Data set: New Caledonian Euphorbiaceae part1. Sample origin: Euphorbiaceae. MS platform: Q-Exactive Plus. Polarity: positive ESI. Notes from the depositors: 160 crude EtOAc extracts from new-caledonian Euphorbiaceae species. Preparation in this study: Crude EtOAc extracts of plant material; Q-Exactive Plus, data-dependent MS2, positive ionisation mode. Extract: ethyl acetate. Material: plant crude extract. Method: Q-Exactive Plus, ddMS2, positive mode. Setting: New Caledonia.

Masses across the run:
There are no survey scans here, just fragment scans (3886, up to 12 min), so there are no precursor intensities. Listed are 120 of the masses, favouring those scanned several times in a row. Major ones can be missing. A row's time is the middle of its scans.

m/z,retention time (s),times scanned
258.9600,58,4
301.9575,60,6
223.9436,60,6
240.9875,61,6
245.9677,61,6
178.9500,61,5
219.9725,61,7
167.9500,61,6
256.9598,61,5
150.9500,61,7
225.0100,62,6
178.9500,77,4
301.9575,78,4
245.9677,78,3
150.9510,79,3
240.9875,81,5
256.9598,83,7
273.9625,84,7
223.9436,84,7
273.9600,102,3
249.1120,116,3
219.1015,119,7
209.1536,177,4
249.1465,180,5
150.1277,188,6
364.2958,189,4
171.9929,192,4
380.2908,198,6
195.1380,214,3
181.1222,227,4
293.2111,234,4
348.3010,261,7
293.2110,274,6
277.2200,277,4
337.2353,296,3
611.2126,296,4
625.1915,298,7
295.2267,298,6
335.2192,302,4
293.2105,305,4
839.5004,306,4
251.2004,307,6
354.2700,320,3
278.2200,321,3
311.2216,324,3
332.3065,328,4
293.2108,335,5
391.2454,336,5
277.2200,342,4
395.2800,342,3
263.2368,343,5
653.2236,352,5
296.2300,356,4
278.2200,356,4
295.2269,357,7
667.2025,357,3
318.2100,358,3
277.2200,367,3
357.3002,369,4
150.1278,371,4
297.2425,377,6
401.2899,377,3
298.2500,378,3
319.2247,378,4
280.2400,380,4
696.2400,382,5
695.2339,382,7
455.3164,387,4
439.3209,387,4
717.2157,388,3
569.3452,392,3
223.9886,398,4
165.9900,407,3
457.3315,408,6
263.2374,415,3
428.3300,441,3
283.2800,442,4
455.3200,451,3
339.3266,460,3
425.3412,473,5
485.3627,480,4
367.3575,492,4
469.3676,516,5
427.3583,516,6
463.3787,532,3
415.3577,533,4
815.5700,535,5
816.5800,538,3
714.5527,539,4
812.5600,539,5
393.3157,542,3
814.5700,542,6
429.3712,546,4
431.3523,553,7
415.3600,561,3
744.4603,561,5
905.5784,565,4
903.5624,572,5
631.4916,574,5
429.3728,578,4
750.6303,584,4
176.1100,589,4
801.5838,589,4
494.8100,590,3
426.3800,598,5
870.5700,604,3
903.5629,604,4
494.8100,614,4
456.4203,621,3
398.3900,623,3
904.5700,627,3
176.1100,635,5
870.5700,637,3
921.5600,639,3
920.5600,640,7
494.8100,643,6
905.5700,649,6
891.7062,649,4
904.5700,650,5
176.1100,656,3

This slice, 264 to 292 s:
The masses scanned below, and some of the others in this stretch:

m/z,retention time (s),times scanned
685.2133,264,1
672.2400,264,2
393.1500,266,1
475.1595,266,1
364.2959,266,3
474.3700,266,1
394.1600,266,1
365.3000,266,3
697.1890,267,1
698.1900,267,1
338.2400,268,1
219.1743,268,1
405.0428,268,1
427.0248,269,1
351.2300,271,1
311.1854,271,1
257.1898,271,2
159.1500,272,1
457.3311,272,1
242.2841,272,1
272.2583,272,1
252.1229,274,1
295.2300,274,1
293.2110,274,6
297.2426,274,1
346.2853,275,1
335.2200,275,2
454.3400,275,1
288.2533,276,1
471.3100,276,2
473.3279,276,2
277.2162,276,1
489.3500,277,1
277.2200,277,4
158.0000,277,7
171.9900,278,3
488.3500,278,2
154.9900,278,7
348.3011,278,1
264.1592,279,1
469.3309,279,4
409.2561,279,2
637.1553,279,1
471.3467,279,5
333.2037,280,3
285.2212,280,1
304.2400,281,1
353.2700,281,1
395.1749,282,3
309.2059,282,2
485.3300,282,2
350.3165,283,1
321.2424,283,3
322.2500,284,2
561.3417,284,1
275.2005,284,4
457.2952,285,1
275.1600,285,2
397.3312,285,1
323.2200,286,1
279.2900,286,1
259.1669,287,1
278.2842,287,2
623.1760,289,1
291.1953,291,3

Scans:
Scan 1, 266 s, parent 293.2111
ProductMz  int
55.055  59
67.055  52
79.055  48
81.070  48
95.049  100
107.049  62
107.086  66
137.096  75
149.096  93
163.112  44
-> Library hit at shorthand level: FA 18:3;O2 | C18H30O4 | [M+H-H2O]+. Compound class: fatty acid.
Peak assignments: 55.055 = C4H7+; 67.055 = C5H7+; 79.055 = C6H7+; 81.070 = C6H9+; 95.049 = C6H7O+; 107.049 = C7H7O+; 107.086 = C8H11+; 137.096 = C9H13O+; 149.096 = C10H13O+; 163.112 = C11H15O+

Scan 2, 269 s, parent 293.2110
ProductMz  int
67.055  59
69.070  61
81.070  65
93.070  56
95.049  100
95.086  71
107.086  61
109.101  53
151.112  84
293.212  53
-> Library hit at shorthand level: FA 18:3;O2 | C18H30O4 | [M+H-H2O]+. Compound class: fatty acid.
Peak assignments: 67.055 = C5H7+; 69.070 = C5H9+; 81.070 = C6H9+; 93.070 = C7H9+; 95.049 = C6H7O+; 95.086 = C7H11+; 107.086 = C8H11+; 109.101 = C8H13+; 151.112 = C10H15O+; 293.212 = precursor

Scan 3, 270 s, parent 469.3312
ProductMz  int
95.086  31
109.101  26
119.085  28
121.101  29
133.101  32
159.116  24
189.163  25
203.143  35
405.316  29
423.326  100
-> C30H44O4, [M+H]+: CC1(C(=O)O)CCC2(C)CCC3(C)C(=C2C1)CC(=O)C1C2(C)CCC(=O)C(C)(C)C2CCC13C or an isomer (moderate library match).
Peak assignments: 95.086 = C7H11+; 109.101 = C8H13+; 119.085 = C9H11+; 159.116 = C12H15+; 189.163 = C14H21+; 423.326 = C29H43O2+ loss of CH2O2

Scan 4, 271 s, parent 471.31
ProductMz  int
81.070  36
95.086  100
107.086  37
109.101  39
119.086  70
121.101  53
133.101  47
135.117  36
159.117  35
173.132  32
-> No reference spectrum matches. Formula: undetermined. Low-mass fragments fit 173.132 C13H17+, 159.117 C12H15+, 119.086 C9H11+, 109.101 C8H13+, 107.086 C8H11+, 95.086 C7H11+, 81.070 C6H9+.

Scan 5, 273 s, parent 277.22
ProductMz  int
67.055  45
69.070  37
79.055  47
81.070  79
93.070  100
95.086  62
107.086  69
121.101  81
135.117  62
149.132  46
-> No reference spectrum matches. Formula: undetermined. Low-mass fragments fit 69.070 C5H9+, 67.055 C5H7+.

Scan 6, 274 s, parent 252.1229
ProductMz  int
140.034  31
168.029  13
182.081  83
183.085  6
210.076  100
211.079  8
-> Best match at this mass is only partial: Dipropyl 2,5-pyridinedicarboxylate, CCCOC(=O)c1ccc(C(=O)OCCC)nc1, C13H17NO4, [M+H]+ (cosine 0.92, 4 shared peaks). Formula: undetermined. Low-mass fragments fit 140.034 C6H6NO3+.

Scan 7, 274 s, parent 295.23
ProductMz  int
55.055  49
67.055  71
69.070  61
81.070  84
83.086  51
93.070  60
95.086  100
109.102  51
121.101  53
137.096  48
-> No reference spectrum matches. Formula: undetermined. Low-mass fragments fit 95.086 C7H11+, 93.070 C7H9+, 83.086 C6H11+, 81.070 C6H9+, 69.070 C5H9+, 67.055 C5H7+, 55.055 C4H7+.

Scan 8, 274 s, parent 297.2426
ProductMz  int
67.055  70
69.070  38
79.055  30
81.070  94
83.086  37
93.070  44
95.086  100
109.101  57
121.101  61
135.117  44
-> C18H32O3, seen as [M+H]+: FA 18:2;O. Belongs to fatty acid.
Peak assignments: 67.055 = C5H7+; 69.070 = C5H9+; 79.055 = C6H7+; 81.070 = C6H9+; 83.086 = C6H11+; 93.070 = C7H9+; 95.086 = C7H11+; 109.101 = C8H13+

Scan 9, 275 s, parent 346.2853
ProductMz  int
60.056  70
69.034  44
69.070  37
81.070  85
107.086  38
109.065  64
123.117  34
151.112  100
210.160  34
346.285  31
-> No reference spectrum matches. Formula: undetermined. Low-mass fragments fit 109.065 C7H9O+, 107.086 C8H11+, 81.070 C6H9+, 69.070 C5H9+, 69.034 C4H5O+.

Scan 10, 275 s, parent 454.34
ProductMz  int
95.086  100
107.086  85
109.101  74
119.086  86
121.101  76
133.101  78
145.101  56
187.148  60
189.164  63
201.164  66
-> The ion is C30H45O3+. Class: Prenol lipids. The selected precursor is its M+1 isotope peak.

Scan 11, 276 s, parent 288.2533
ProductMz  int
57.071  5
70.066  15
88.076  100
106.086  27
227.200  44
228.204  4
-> C16H33NO3, seen as [M+H]+. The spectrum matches Lauryl diethanolamide, CCCCCCCCCCCC(=O)N(CCO)CCO (MSI level 2). Chain, branch and double-bond positions are not determined. Class: Lipids and lipid-like molecules > Fatty Acyls.
Peak assignments: 57.071 = C4H9+; 70.066 = C4H8N+; 88.076 = C4H10NO+; 106.086 = C4H12NO2+; 227.200 = C14H27O2+ loss of C2H7NO

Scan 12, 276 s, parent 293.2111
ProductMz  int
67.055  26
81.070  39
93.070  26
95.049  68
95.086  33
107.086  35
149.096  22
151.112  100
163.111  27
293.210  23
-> The ion is best explained as C18H29O3+.
Peak assignments: 67.055 = C5H7+; 81.070 = C6H9+; 93.070 = C7H9+; 95.049 = C6H7O+; 95.086 = C7H11+; 107.086 = C8H11+; 149.096 = C10H13O+; 151.112 = C10H15O+; 163.111 = C11H15O+; 293.210 = precursor

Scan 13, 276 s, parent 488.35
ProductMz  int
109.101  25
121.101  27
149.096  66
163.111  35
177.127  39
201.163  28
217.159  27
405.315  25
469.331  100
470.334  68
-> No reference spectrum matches. Formula: undetermined. Low-mass fragments fit 109.101 C8H13+.

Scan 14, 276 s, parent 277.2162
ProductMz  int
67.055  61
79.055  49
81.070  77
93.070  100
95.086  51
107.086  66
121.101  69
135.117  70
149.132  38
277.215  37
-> [M+H]+ of FA 18:4, C18H28O2; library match, given at the level the spectrum supports. The chain is known only by its carbons and double bonds. Belongs to fatty acid.
Peak assignments: 67.055 = C5H7+; 79.055 = C6H7+; 81.070 = C6H9+; 93.070 = C7H9+; 95.086 = C7H11+; 107.086 = C8H11+; 149.132 = C11H17+; 277.215 = precursor

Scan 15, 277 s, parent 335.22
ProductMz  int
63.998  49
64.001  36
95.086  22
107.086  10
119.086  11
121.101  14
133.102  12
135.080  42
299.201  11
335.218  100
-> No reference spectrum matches. Formula: undetermined. Low-mass fragments fit 119.086 C9H11+, 107.086 C8H11+, 95.086 C7H11+.

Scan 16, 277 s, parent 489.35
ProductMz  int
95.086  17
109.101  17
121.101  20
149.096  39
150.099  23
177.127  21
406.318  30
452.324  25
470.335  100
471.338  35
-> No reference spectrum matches. Formula: undetermined. Low-mass fragments fit 109.101 C8H13+, 95.086 C7H11+.

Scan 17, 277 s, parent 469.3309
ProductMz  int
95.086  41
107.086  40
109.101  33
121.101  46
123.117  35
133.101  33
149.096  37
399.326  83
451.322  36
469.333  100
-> Best formula C30H44O4 as [M+H]+; not identified further.
Peak assignments: 95.086 = C7H11+; 107.086 = C8H11+; 109.101 = C8H13+; 149.096 = C10H13O+; 399.326 = C27H43O2+ loss of C3H2O2; 451.322 = C30H43O3+ loss of H2O; 469.333 = precursor

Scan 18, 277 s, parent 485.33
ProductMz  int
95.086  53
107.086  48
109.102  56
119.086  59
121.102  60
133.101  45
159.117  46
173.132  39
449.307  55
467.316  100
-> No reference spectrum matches. Formula: undetermined. Low-mass fragments fit 173.132 C13H17+, 159.117 C12H15+, 119.086 C9H11+, 109.102 C8H13+, 107.086 C8H11+, 95.086 C7H11+.

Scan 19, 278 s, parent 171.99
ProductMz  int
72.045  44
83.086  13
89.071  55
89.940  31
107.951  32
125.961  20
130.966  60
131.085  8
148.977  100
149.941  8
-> Reads as inorganic or metal-containing ion.

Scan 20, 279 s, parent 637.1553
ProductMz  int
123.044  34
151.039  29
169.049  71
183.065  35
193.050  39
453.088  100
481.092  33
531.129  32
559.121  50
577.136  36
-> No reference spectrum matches. Formula: undetermined.

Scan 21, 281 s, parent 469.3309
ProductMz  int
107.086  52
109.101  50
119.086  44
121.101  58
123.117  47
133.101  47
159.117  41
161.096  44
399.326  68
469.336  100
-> Formula C30H44O4 ([M+H]+), rings plus double bonds: 9. No structure assigned.
Peak assignments: 107.086 = C8H11+; 109.101 = C8H13+; 119.086 = C9H11+; 159.117 = C12H15+; 161.096 = C11H13O+; 399.326 = C27H43O2+ loss of C3H2O2; 469.336 = precursor

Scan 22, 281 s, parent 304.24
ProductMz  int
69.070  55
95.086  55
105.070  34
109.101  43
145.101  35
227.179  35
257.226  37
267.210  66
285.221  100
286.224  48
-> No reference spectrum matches. Formula: undetermined. Low-mass fragments fit 145.101 C11H13+, 109.101 C8H13+, 105.070 C8H9+, 95.086 C7H11+, 69.070 C5H9+.

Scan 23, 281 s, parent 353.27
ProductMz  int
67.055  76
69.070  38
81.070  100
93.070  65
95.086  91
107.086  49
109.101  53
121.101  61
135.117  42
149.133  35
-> Lipid MG 18:3 (C21H36O4, [M+H]+), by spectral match. Class: monoacylglycerol.
Peak assignments: 67.055 = C5H7+; 69.070 = C5H9+; 81.070 = C6H9+; 93.070 = C7H9+; 95.086 = C7H11+; 107.086 = C8H11+; 109.101 = C8H13+; 149.133 = C11H17+

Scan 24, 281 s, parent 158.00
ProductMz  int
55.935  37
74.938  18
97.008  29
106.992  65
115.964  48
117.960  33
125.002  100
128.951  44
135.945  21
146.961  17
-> Reads as inorganic or metal-containing ion.

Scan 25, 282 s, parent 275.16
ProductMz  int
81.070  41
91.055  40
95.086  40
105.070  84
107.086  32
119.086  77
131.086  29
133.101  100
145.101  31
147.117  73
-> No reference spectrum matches. Formula: undetermined. Low-mass fragments fit 119.086 C9H11+, 107.086 C8H11+, 105.070 C8H9+, 95.086 C7H11+, 81.070 C6H9+.

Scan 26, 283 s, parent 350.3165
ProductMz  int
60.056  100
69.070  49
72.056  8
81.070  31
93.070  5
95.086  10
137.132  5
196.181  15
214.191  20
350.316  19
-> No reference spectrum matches. Formula: undetermined. Low-mass fragments fit 95.086 C7H11+, 93.070 C7H9+, 81.070 C6H9+, 69.070 C5H9+.

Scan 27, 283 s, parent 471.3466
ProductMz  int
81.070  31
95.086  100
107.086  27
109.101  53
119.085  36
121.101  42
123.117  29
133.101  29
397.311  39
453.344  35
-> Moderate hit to enoxolone, CC1(C(=O)O)CCC2(C)CCC3(C)C(=CC(=O)C4C5(C)CCC(O)C(C)(C)C5CCC43C)C2C1; C30H46O4 as [M+H]+. The formula is firmer than the structure. The spectrum does not separate it from CC1(C(=O)O)CCC2(C)CCC3(C)C(=C2C1)CC(=O)C1C2(C)CCC(O)C(C)(C)C2CCC13C. Compound class: Lipids and lipid-like molecules / Prenol lipids.
Peak assignments: 81.070 = C6H9+; 95.086 = C7H11+; 107.086 = C8H11+; 109.101 = C8H13+; 119.085 = C9H11+

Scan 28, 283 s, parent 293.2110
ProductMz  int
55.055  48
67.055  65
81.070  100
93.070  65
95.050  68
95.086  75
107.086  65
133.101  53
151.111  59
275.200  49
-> FA 18:3;O2, C18H30O4, [M+H-H2O]+ (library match). (fatty acid).
Peak assignments: 55.055 = C4H7+; 67.055 = C5H7+; 81.070 = C6H9+; 93.070 = C7H9+; 95.050 = C6H7O+; 95.086 = C7H11+; 107.086 = C8H11+; 151.111 = C10H15O+; 275.200 = C18H27O2+ loss of H2O

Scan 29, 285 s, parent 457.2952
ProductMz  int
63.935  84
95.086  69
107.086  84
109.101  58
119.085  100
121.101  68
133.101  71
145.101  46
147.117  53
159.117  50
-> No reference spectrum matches. Formula: undetermined. Low-mass fragments fit 159.117 C12H15+, 145.101 C11H13+, 119.085 C9H11+, 109.101 C8H13+, 107.086 C8H11+, 95.086 C7H11+.

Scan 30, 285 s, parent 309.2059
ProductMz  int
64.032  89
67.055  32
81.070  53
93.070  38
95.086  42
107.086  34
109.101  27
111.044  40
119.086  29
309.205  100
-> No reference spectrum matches. Formula: undetermined. Low-mass fragments fit 119.086 C9H11+, 111.044 C6H7O2+, 109.101 C8H13+, 107.086 C8H11+, 95.086 C7H11+, 93.070 C7H9+, 81.070 C6H9+, 67.055 C5H7+.

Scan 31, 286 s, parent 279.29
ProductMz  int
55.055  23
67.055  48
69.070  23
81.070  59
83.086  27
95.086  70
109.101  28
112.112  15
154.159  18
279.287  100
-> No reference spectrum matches. Formula: undetermined. Low-mass fragments fit 69.070 C5H9+, 67.055 C5H7+, 55.055 C4H7+.

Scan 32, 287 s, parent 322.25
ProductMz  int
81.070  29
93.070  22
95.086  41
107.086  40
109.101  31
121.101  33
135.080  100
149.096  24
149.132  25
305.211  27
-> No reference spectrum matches. Formula: undetermined. Low-mass fragments fit 149.132 C11H17+, 109.101 C8H13+, 107.086 C8H11+, 95.086 C7H11+, 93.070 C7H9+, 81.070 C6H9+.

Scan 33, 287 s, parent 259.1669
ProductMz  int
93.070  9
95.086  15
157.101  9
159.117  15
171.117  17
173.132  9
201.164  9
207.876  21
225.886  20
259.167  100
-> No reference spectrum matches. Formula: undetermined. Low-mass fragments fit 95.086 C7H11+, 93.070 C7H9+.

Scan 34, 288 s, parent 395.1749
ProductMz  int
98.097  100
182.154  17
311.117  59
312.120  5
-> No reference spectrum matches. Formula: undetermined. Low-mass fragments fit 98.097 C6H12N+.

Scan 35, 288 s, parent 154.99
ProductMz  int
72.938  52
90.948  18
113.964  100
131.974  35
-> Reads as inorganic or metal-containing ion.

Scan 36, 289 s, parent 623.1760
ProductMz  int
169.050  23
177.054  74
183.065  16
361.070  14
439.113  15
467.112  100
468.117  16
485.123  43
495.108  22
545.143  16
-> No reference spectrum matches. Formula: undetermined.

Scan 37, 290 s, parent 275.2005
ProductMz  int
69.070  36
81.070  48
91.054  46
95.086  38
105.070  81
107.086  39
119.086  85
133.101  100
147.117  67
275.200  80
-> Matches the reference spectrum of FA 18:4;O: C18H28O3, ion [M+H-H2O]+. Class: fatty acid.
Peak assignments: 69.070 = C5H9+; 81.070 = C6H9+; 91.054 = C7H7+; 95.086 = C7H11+; 105.070 = C8H9+; 107.086 = C8H11+; 119.086 = C9H11+; 275.200 = precursor

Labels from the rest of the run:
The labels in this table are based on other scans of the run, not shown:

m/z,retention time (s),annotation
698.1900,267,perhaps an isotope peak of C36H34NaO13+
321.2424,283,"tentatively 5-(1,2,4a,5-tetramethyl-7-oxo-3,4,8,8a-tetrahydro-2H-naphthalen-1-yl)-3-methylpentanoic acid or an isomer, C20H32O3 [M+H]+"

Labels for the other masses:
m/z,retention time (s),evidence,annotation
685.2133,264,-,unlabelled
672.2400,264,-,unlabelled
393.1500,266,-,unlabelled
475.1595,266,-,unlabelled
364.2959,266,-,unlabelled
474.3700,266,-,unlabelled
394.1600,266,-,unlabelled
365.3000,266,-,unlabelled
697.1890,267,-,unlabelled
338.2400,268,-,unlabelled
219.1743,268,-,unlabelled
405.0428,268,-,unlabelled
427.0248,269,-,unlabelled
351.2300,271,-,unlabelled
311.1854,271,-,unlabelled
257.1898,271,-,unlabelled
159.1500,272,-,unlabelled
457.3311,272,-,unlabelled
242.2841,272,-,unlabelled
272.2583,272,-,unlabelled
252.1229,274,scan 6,unlabelled
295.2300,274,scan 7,unlabelled
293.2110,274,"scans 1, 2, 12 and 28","putatively FA 18:3;O2, C18H30O4 [M+H-H2O]+"
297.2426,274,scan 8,"putatively FA 18:2;O, C18H32O3 [M+H]+"
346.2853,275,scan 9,unlabelled
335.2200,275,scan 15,unlabelled
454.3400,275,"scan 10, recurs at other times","perhaps an isotope peak of C30H45O3+ (perhaps background, or a peak's tail)"
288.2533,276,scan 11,"putatively Lauryl diethanolamide or an isomer, C16H33NO3 [M+H]+, usually a lab contaminant"
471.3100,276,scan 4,unlabelled
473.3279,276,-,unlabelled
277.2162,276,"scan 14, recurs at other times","putatively FA 18:4, C18H28O2 [M+H]+ (perhaps background, or a peak's tail)"
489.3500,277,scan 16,unlabelled
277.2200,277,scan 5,unlabelled
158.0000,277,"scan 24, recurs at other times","probably an inorganic or metal-containing ion (perhaps background, or a peak's tail)"
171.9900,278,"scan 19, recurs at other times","probably an inorganic or metal-containing ion (perhaps background, or a peak's tail)"
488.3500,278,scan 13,unlabelled
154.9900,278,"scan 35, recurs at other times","probably an inorganic or metal-containing ion (perhaps background, or a peak's tail)"
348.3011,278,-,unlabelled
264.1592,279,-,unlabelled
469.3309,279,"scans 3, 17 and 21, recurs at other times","tentatively CC1(C(=O)O)CCC2(C)CCC3(C)C(=C2C1)CC(=O)C1C2(C)CCC(=O)C(C)(C)C2CCC13C or an isomer, C30H44O4 [M+H]+ (perhaps background, or a peak's tail)"
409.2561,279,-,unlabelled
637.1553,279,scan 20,unlabelled
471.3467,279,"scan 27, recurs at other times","tentatively enoxolone or an isomer, C30H46O4 [M+H]+ (perhaps background, or a peak's tail)"
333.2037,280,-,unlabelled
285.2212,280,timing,probably [M+H-2H2O]+ of the molecule that gives 321.2424 (C20H32O3)
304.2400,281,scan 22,unlabelled
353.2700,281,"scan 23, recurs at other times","putatively MG 18:3, C21H36O4 [M+H]+ (perhaps background, or a peak's tail)"
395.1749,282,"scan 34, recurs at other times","unlabelled (perhaps background, or a peak's tail)"
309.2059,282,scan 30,unlabelled
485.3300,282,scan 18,unlabelled
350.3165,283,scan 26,unlabelled
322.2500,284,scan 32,unlabelled
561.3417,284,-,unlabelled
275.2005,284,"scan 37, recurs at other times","putatively FA 18:4;O, C18H28O3 [M+H-H2O]+ (perhaps background, or a peak's tail)"
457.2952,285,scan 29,unlabelled
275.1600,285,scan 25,unlabelled
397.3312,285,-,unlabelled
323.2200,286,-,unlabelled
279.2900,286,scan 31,unlabelled
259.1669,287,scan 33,unlabelled
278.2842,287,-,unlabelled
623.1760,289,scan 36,unlabelled
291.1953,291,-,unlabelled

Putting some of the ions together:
- At 283 s, 2 masses probably come from one molecule, tentatively 5-(1,2,4a,5-tetramethyl-7-oxo-3,4,8,8a-tetrahydro-2H-naphthalen-1-yl)-3-methylpentanoic acid or an isomer (C20H32O3): 321.2424 [M+H]+ and 285.2212 [M+H-2H2O]+.